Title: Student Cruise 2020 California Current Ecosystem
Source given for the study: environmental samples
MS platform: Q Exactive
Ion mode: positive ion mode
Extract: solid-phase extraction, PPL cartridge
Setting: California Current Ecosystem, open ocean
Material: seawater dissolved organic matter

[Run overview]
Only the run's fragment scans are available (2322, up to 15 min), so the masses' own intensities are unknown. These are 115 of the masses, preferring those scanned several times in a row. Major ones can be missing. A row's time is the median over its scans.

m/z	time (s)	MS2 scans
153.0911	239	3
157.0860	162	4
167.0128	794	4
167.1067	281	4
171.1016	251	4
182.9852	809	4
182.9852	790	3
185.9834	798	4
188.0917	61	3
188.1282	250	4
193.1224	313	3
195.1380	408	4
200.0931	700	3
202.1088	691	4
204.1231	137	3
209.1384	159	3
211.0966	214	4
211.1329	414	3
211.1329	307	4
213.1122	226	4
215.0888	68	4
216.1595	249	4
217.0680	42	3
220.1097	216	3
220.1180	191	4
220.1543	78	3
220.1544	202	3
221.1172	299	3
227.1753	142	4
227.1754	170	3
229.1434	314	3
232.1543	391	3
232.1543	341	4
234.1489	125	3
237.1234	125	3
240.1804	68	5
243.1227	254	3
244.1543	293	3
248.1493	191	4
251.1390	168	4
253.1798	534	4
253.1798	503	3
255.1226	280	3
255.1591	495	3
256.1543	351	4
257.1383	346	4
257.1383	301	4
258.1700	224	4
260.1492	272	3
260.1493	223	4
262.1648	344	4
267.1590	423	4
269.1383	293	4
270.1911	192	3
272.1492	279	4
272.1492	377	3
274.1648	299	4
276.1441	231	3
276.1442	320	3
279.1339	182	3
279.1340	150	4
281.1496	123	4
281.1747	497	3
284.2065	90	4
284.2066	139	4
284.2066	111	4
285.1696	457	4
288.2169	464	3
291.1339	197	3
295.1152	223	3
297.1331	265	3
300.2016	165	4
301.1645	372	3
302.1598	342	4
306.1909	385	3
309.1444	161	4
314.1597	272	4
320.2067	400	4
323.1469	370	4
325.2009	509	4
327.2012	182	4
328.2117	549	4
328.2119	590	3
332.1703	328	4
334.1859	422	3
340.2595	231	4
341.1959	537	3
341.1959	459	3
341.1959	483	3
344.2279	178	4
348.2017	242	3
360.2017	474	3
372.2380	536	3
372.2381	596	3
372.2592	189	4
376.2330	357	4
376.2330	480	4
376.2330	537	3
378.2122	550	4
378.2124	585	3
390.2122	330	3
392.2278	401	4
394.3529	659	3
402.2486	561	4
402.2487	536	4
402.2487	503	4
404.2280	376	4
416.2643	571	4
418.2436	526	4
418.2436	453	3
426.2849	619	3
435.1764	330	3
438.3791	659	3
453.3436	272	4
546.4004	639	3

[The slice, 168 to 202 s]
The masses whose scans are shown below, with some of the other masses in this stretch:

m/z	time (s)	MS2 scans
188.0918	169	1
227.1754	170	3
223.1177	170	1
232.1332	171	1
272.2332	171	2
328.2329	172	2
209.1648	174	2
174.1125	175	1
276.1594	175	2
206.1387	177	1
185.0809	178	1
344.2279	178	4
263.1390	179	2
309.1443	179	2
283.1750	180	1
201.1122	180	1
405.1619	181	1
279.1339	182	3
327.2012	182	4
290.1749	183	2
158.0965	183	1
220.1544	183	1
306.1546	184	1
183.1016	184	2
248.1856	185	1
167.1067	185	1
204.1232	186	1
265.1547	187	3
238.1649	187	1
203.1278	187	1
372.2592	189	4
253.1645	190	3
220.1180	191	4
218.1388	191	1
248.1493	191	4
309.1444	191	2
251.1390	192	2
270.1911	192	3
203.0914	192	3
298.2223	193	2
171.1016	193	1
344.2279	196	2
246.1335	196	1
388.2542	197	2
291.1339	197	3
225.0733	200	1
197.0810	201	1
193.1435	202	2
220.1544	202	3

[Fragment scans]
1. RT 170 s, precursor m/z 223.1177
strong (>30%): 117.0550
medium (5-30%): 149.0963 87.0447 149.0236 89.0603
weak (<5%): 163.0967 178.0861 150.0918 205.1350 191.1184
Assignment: Ion C9H19O6+, likely [M+H]+ of C9H18O6; structure open. A better scan would help confirm this.
Fragment ions: m/z 87.0447 C4H7O2+; m/z 89.0603 C4H9O2+; m/z 117.0550 C5H9O3+; m/z 163.0967 C7H15O4+

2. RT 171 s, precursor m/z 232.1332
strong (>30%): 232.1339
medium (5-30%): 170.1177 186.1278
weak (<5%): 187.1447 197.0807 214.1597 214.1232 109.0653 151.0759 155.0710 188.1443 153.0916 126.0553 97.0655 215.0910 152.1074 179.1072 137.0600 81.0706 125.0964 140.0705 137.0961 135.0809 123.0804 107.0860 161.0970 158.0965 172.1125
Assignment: The ion is C14H18NO2+.

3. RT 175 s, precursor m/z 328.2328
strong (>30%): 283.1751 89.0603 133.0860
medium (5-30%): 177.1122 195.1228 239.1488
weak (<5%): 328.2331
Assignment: Ion formula probably C14H34NO7+. Class: Organooxygen compounds.
Fragment ions: m/z 89.0603 C4H9O2+; m/z 133.0860 C6H13O3+; m/z 177.1122 C8H17O4+; m/z 195.1228 C8H19O5+; m/z 239.1488 C10H23O6+; m/z 328.2331 C14H34NO7+ precursor

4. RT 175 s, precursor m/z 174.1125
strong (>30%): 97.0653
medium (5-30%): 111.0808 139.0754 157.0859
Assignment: Ion C8H16NO3+, likely [M+NH4]+ of C8H12O3; structure open.
Fragment ions: m/z 97.0653 C6H9O+; m/z 111.0808 C7H11O+; m/z 139.0754 C8H11O2+; m/z 157.0859 C8H13O3+

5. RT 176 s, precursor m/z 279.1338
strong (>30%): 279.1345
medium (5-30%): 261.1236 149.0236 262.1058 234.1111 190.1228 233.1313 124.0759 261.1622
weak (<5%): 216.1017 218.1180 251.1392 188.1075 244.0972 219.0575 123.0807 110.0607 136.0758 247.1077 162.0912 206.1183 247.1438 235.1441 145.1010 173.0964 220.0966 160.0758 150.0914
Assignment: Ion formula probably C14H19N2O4+.
Fragment ions: m/z 110.0607 C6H8NO+; m/z 124.0759 C7H10NO+; m/z 136.0758 C8H10NO+; m/z 145.1010 C11H13+; m/z 149.0236 C8H5O3+; m/z 150.0914 C9H12NO+; m/z 160.0758 C10H10NO+; m/z 162.0912 C10H12NO+; m/z 173.0964 C12H13O+; m/z 188.1075 C12H14NO+; m/z 190.1228 C12H16NO+; m/z 206.1183 C12H16NO2+; m/z 216.1017 C13H14NO2+; m/z 218.1180 C13H16NO2+; m/z 235.1441 C13H19N2O2+; m/z 244.0972 C14H14NO3+; m/z 247.1077 C13H15N2O3+; m/z 251.1392 C13H19N2O3+; m/z 261.1236 C14H17N2O3+; m/z 279.1345 C14H19N2O4+ precursor

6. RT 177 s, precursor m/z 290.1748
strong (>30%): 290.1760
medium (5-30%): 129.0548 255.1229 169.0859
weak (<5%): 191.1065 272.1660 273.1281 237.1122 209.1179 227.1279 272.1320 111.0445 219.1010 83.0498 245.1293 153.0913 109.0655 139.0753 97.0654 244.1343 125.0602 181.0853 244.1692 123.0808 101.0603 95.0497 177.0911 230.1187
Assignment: The ion is C17H24NO3+.
Fragment ions: m/z 83.0498 C5H7O+; m/z 95.0497 C6H7O+; m/z 97.0654 C6H9O+; m/z 101.0603 C5H9O2+; m/z 109.0655 C7H9O+; m/z 111.0445 C6H7O2+; m/z 125.0602 C7H9O2+; m/z 129.0548 C6H9O3+; m/z 139.0753 C8H11O2+; m/z 153.0913 C9H13O2+; m/z 169.0859 C9H13O3+; m/z 177.0911 C11H13O2+; m/z 191.1065 C12H15O2+; m/z 209.1179 C12H17O3+; m/z 230.1187 C14H16NO2+; m/z 244.1343 C15H18NO2+; m/z 272.1660 C17H22NO2+; m/z 290.1760 C17H24NO3+ precursor

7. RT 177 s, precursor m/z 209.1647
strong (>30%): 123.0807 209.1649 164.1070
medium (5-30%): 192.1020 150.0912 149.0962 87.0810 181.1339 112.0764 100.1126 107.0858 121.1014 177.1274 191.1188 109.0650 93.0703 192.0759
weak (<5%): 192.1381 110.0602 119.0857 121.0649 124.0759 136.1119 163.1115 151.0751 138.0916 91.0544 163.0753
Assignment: Ion C12H21N2O+, likely [M+H]+ of C12H20N2O; structure open.
Fragment ions: m/z 87.0810 C5H11O+; m/z 91.0544 C7H7+; m/z 93.0703 C7H9+; m/z 100.1126 C6H14N+; m/z 107.0858 C8H11+; m/z 109.0650 C7H9O+; m/z 110.0602 C6H8NO+; m/z 112.0764 C6H10NO+; m/z 119.0857 C9H11+; m/z 121.0649 C8H9O+; m/z 124.0759 C7H10NO+; m/z 136.1119 C9H14N+; m/z 138.0916 C8H12NO+; m/z 149.0962 C10H13O+; m/z 150.0912 C9H12NO+; m/z 163.1115 C11H15O+; m/z 164.1070 C10H14NO+; m/z 181.1339 C10H17N2O+; m/z 192.1381 C12H18NO+; m/z 209.1649 C12H21N2O+ precursor

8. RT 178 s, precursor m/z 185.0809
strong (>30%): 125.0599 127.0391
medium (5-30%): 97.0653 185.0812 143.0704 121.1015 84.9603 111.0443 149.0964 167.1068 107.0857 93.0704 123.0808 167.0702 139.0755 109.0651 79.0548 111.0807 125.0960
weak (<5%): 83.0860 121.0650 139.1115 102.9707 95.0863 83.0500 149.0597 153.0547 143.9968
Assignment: The ion is C9H13O4+.
Fragment ions: m/z 79.0548 C6H7+; m/z 83.0860 C6H11+; m/z 93.0704 C7H9+; m/z 97.0653 C6H9O+; m/z 107.0857 C8H11+; m/z 109.0651 C7H9O+; m/z 111.0443 C6H7O2+; m/z 111.0807 C7H11O+; m/z 121.0650 C8H9O+; m/z 125.0599 C7H9O2+; m/z 127.0391 C6H7O3+; m/z 139.0755 C8H11O2+; m/z 143.0704 C7H11O3+; m/z 167.0702 C9H11O3+; m/z 185.0812 C9H13O4+ precursor

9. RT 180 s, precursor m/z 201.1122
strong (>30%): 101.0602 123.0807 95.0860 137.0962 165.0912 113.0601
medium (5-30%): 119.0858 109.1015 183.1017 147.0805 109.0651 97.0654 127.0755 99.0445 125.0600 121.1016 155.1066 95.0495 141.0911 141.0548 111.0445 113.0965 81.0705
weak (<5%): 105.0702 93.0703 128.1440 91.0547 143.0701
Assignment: The ion is C10H17O4+.
Fragment ions: m/z 81.0705 C6H9+; m/z 91.0547 C7H7+; m/z 93.0703 C7H9+; m/z 95.0495 C6H7O+; m/z 95.0860 C7H11+; m/z 97.0654 C6H9O+; m/z 99.0445 C5H7O2+; m/z 101.0602 C5H9O2+; m/z 105.0702 C8H9+; m/z 109.0651 C7H9O+; m/z 109.1015 C8H13+; m/z 111.0445 C6H7O2+; m/z 113.0601 C6H9O2+; m/z 113.0965 C7H13O+; m/z 119.0858 C9H11+; m/z 125.0600 C7H9O2+; m/z 127.0755 C7H11O2+; m/z 141.0548 C7H9O3+; m/z 141.0911 C8H13O2+; m/z 143.0701 C7H11O3+; m/z 147.0805 C10H11O+; m/z 155.1066 C9H15O2+; m/z 165.0912 C10H13O2+; m/z 183.1017 C10H15O3+

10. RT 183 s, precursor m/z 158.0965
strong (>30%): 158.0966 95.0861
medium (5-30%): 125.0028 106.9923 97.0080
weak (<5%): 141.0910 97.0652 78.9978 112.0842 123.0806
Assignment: Ion formula probably C11H12N+.

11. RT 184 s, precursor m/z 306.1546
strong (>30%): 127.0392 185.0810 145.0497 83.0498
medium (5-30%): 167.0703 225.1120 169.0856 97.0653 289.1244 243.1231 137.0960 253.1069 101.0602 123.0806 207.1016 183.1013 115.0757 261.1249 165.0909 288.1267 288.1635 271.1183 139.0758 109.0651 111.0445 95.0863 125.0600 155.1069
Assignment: Ion C13H24NO7+, likely [M+NH4]+ of C13H20O7; structure open.
Fragment ions: m/z 83.0498 C5H7O+; m/z 95.0863 C7H11+; m/z 97.0653 C6H9O+; m/z 101.0602 C5H9O2+; m/z 109.0651 C7H9O+; m/z 111.0445 C6H7O2+; m/z 115.0757 C6H11O2+; m/z 125.0600 C7H9O2+; m/z 127.0392 C6H7O3+; m/z 139.0758 C8H11O2+; m/z 145.0497 C6H9O4+; m/z 155.1069 C9H15O2+; m/z 165.0909 C10H13O2+; m/z 167.0703 C9H11O3+; m/z 169.0856 C9H13O3+; m/z 183.1013 C10H15O3+; m/z 185.0810 C9H13O4+; m/z 207.1016 C12H15O3+; m/z 225.1120 C12H17O4+; m/z 243.1231 C12H19O5+; m/z 271.1183 C13H19O6+

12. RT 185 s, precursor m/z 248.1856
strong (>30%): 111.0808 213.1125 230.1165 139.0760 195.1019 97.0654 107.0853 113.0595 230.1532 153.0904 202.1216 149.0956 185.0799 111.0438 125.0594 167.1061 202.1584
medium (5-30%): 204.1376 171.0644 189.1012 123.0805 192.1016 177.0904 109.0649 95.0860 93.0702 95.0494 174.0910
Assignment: Ion formula probably C12H26NO4+.

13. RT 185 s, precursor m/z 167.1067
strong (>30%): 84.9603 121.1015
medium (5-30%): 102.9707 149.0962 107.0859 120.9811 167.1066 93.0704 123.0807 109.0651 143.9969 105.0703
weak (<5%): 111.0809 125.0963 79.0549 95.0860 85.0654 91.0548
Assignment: The ion is C10H15O2+. Much of the strong signal is not assigned to this ion.

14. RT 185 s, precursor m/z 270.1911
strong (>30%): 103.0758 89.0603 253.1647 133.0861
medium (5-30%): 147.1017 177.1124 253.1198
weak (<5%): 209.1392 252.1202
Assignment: [M+NH4]+ of C11H24O6: 2,5,8,11,14-Pentaoxahexadecan-16-ol, COCCOCCOCCOCCOCCO. Class: Organooxygen compounds.
Structure candidates for C11H24O6 [M+NH4]+, most likely first: 95% 2,5,8,11,14-Pentaoxahexadecan-16-ol, COCCOCCOCCOCCOCCO; 5% none of these
Fragment ions: m/z 89.0603 C4H9O2+; m/z 103.0758 C5H11O2+ (*CCOCCOC); m/z 133.0861 C6H13O3+; m/z 147.1017 C7H15O3+ (*CCOCCOCCOC); m/z 177.1124 C8H17O4+; m/z 253.1647 C11H25O6+

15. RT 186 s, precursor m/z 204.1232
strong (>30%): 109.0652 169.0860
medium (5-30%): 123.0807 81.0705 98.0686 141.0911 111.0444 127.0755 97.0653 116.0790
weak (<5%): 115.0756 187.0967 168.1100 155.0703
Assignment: Ion C9H18NO4+, likely [M+NH4]+ of C9H14O4; structure open. Class: Lactones.
Structure candidates for C9H14O4 [M+NH4]+, most likely first: 6% 3-(2,2-dimethyl-5-oxooxolan-3-yl)propanoic acid, CC1(C)OC(=O)CC1CCC(=O)O; 4% 3-hydroxy-5,5-dimethyl-3-(2-oxopropyl)oxolan-2-one, CC(=O)CC1(O)CC(C)(C)OC1=O; 90% none of these
Fragment ions: m/z 81.0705 C6H9+; m/z 97.0653 C6H9O+; m/z 109.0652 C7H9O+; m/z 111.0444 C6H7O2+; m/z 127.0755 C7H11O2+; m/z 141.0911 C8H13O2+; m/z 169.0860 C9H13O3+

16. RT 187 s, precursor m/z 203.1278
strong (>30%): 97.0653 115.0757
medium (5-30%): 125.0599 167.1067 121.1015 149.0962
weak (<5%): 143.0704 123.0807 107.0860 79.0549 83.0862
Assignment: Ion C10H19O4+, likely [M+H]+ of C10H18O4; structure open.
Fragment ions: m/z 97.0653 C6H9O+; m/z 107.0860 C8H11+; m/z 115.0757 C6H11O2+; m/z 125.0599 C7H9O2+; m/z 143.0704 C7H11O3+; m/z 149.0962 C10H13O+; m/z 167.1067 C10H15O2+

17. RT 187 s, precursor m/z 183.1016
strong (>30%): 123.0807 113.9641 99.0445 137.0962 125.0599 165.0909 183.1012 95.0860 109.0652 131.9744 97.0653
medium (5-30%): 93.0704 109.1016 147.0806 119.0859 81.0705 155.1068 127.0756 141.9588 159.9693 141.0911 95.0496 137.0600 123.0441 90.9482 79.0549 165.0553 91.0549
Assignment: The ion is C10H15O3+.
Fragment ions: m/z 79.0549 C6H7+; m/z 81.0705 C6H9+; m/z 91.0549 C7H7+; m/z 93.0704 C7H9+; m/z 95.0496 C6H7O+; m/z 95.0860 C7H11+; m/z 97.0653 C6H9O+; m/z 99.0445 C5H7O2+; m/z 109.0652 C7H9O+; m/z 109.1016 C8H13+; m/z 119.0859 C9H11+; m/z 123.0441 C7H7O2+; m/z 125.0599 C7H9O2+; m/z 127.0756 C7H11O2+; m/z 137.0600 C8H9O2+; m/z 141.0911 C8H13O2+; m/z 147.0806 C10H11O+; m/z 155.1068 C9H15O2+; m/z 165.0909 C10H13O2+; m/z 183.1012 C10H15O3+ precursor

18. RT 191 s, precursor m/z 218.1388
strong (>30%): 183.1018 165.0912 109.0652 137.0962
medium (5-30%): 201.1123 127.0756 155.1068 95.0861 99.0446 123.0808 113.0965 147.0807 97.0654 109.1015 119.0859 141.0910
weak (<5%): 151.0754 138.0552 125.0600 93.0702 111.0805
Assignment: The ion is C10H20NO4+.
Fragment ions: m/z 95.0861 C7H11+; m/z 97.0654 C6H9O+; m/z 99.0446 C5H7O2+; m/z 109.0652 C7H9O+; m/z 109.1015 C8H13+; m/z 113.0965 C7H13O+; m/z 119.0859 C9H11+; m/z 125.0600 C7H9O2+; m/z 127.0756 C7H11O2+; m/z 141.0910 C8H13O2+; m/z 147.0807 C10H11O+; m/z 151.0754 C9H11O2+; m/z 155.1068 C9H15O2+; m/z 165.0912 C10H13O2+; m/z 183.1018 C10H15O3+; m/z 201.1123 C10H17O4+

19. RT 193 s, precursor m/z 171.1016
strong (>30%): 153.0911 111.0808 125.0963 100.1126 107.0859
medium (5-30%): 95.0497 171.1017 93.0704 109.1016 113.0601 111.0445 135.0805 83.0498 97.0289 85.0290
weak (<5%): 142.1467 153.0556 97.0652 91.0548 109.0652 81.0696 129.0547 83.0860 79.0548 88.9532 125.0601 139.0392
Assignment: Ion C9H15O3+, likely [M+H]+ of C9H14O3; structure open.
Fragment ions: m/z 81.0696 C6H9+; m/z 83.0498 C5H7O+; m/z 85.0290 C4H5O2+; m/z 91.0548 C7H7+; m/z 93.0704 C7H9+; m/z 95.0497 C6H7O+; m/z 97.0289 C5H5O2+; m/z 97.0652 C6H9O+; m/z 107.0859 C8H11+; m/z 109.0652 C7H9O+; m/z 109.1016 C8H13+; m/z 111.0445 C6H7O2+; m/z 111.0808 C7H11O+; m/z 113.0601 C6H9O2+; m/z 125.0963 C8H13O+; m/z 135.0805 C9H11O+; m/z 153.0911 C9H13O2+; m/z 171.1017 C9H15O3+ precursor

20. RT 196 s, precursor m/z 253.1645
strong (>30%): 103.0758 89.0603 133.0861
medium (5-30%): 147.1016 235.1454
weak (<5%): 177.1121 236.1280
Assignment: Comes out with scan 14, and together they fit one molecule, C11H24O6, as [M+NH4]+ there and [M+H]+ here. Likely 2,5,8,11,14-Pentaoxahexadecan-16-ol, COCCOCCOCCOCCOCCO (C11H24O6, [M+H]+). Class: Organooxygen compounds.
Structure candidates for C11H24O6 [M+H]+, most likely first: 83% 2,5,8,11,14-Pentaoxahexadecan-16-ol, COCCOCCOCCOCCOCCO; 17% none of these
Fragment ions: m/z 89.0603 C4H9O2+; m/z 103.0758 C5H11O2+ (*CCOCCOC); m/z 133.0861 C6H13O3+; m/z 147.1016 C7H15O3+ (*CCOCCOCCOC)

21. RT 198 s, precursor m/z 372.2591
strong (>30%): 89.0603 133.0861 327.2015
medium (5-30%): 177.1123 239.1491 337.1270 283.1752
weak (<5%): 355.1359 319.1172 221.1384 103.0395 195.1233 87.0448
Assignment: Ion C16H38NO8+, likely [M+NH4]+ of C16H34O8; structure open. Class: Organooxygen compounds.
Structure candidates for C16H34O8 [M+NH4]+, most likely first: 20% CCOCCOCCOCCOCCOCCOCCOCCO; 80% none of these
Fragment ions: m/z 89.0603 C4H9O2+; m/z 133.0861 C6H13O3+; m/z 177.1123 C8H17O4+; m/z 239.1491 C10H23O6+; m/z 283.1752 C12H27O7+; m/z 327.2015 C14H31O8+

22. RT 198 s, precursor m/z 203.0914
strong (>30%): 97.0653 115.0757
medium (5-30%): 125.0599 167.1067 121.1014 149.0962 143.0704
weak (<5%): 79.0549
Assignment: The ion is C9H15O5+.
Fragment ions: m/z 97.0653 C6H9O+; m/z 115.0757 C6H11O2+; m/z 125.0599 C7H9O2+; m/z 143.0704 C7H11O3+

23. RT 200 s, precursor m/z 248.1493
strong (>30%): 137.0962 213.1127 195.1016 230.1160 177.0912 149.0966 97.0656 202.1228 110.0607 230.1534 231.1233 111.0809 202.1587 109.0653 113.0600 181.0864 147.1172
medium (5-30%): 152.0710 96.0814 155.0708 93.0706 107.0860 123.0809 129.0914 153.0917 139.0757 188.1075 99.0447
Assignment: The ion is C11H22NO5+.
Fragment ions: m/z 93.0706 C7H9+; m/z 97.0656 C6H9O+; m/z 99.0447 C5H7O2+; m/z 107.0860 C8H11+; m/z 109.0653 C7H9O+; m/z 111.0809 C7H11O+; m/z 113.0600 C6H9O2+; m/z 129.0914 C7H13O2+; m/z 139.0757 C8H11O2+; m/z 149.0966 C10H13O+; m/z 152.0710 C8H10NO2+; m/z 153.0917 C9H13O2+; m/z 155.0708 C8H11O3+; m/z 177.0912 C11H13O2+; m/z 181.0864 C10H13O3+; m/z 195.1016 C11H15O3+; m/z 213.1127 C11H17O4+; m/z 231.1233 C11H19O5+

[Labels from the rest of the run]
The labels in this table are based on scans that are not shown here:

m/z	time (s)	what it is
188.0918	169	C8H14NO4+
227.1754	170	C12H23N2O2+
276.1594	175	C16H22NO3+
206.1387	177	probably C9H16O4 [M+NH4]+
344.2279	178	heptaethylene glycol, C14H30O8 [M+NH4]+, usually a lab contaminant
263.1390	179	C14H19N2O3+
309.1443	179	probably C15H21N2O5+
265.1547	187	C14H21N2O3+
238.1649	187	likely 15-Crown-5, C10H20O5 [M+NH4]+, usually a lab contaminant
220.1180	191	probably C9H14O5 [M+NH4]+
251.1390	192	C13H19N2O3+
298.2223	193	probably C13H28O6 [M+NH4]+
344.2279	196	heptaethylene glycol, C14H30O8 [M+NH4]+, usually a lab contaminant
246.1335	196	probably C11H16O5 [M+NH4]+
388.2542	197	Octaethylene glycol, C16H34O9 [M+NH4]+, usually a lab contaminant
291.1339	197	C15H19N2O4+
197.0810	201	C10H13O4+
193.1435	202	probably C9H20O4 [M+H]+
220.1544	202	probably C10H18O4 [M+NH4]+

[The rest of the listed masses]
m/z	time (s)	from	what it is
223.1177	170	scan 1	probably C9H18O6 [M+H]+
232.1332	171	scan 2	probably C14H18NO2+
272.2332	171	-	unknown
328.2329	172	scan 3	tentatively C14H34NO7+
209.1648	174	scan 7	probably C12H20N2O [M+H]+
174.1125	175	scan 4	probably C8H12O3 [M+NH4]+
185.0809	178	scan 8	C9H13O4+
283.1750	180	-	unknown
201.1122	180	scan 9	C10H17O4+
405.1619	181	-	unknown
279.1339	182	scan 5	tentatively C14H19N2O4+
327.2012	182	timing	probably [M+H]+ of the molecule that gives 344.2279 (heptaethylene glycol), usually a lab contaminant
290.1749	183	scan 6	C17H24NO3+
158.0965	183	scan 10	tentatively C11H12N+
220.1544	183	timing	probably [M+NH4]+ of the molecule that gives 203.1278 (C10H18O4)
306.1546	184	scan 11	probably C13H20O7 [M+NH4]+
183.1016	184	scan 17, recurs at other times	C10H15O3+ (perhaps background, or a peak's tail)
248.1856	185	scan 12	tentatively C12H26NO4+
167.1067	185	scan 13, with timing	probably [M+H-2H2O]+ of the molecule that gives 203.1278 (C10H18O4)
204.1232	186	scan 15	probably C9H14O4 [M+NH4]+
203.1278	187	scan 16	probably C10H18O4 [M+H]+
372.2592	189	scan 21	probably C16H34O8 [M+NH4]+
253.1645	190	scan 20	likely 2,5,8,11,14-Pentaoxahexadecan-16-ol, C11H24O6 [M+H]+, usually a lab contaminant
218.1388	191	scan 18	C10H20NO4+
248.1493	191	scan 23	C11H22NO5+
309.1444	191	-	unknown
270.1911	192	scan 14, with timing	probably [M+NH4]+ of the molecule that gives 253.1645 (likely 2,5,8,11,14-Pentaoxahexadecan-16-ol), usually a lab contaminant
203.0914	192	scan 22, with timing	probably [M+H]+ of the molecule that gives 220.1180 (C9H14O5)
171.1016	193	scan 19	probably C9H14O3 [M+H]+
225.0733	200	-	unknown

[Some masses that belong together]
- At 178 s, 2 masses probably come from one molecule, heptaethylene glycol (C14H30O8), usually a lab contaminant: 344.2279 [M+NH4]+ and 327.2012 [M+H]+.
- At 187 s, 3 masses probably come from one molecule, C10H18O4: 203.1278 [M+H]+, 220.1544 [M+NH4]+ and 167.1067 [M+H-2H2O]+.
- At 190 s, 2 masses probably come from one molecule, likely 2,5,8,11,14-Pentaoxahexadecan-16-ol (C11H24O6), usually a lab contaminant: 253.1645 [M+H]+ and 270.1911 [M+NH4]+.
- At 191 s, 2 masses probably come from one molecule, C9H14O5: 220.1180 [M+NH4]+ and 203.0914 [M+H]+.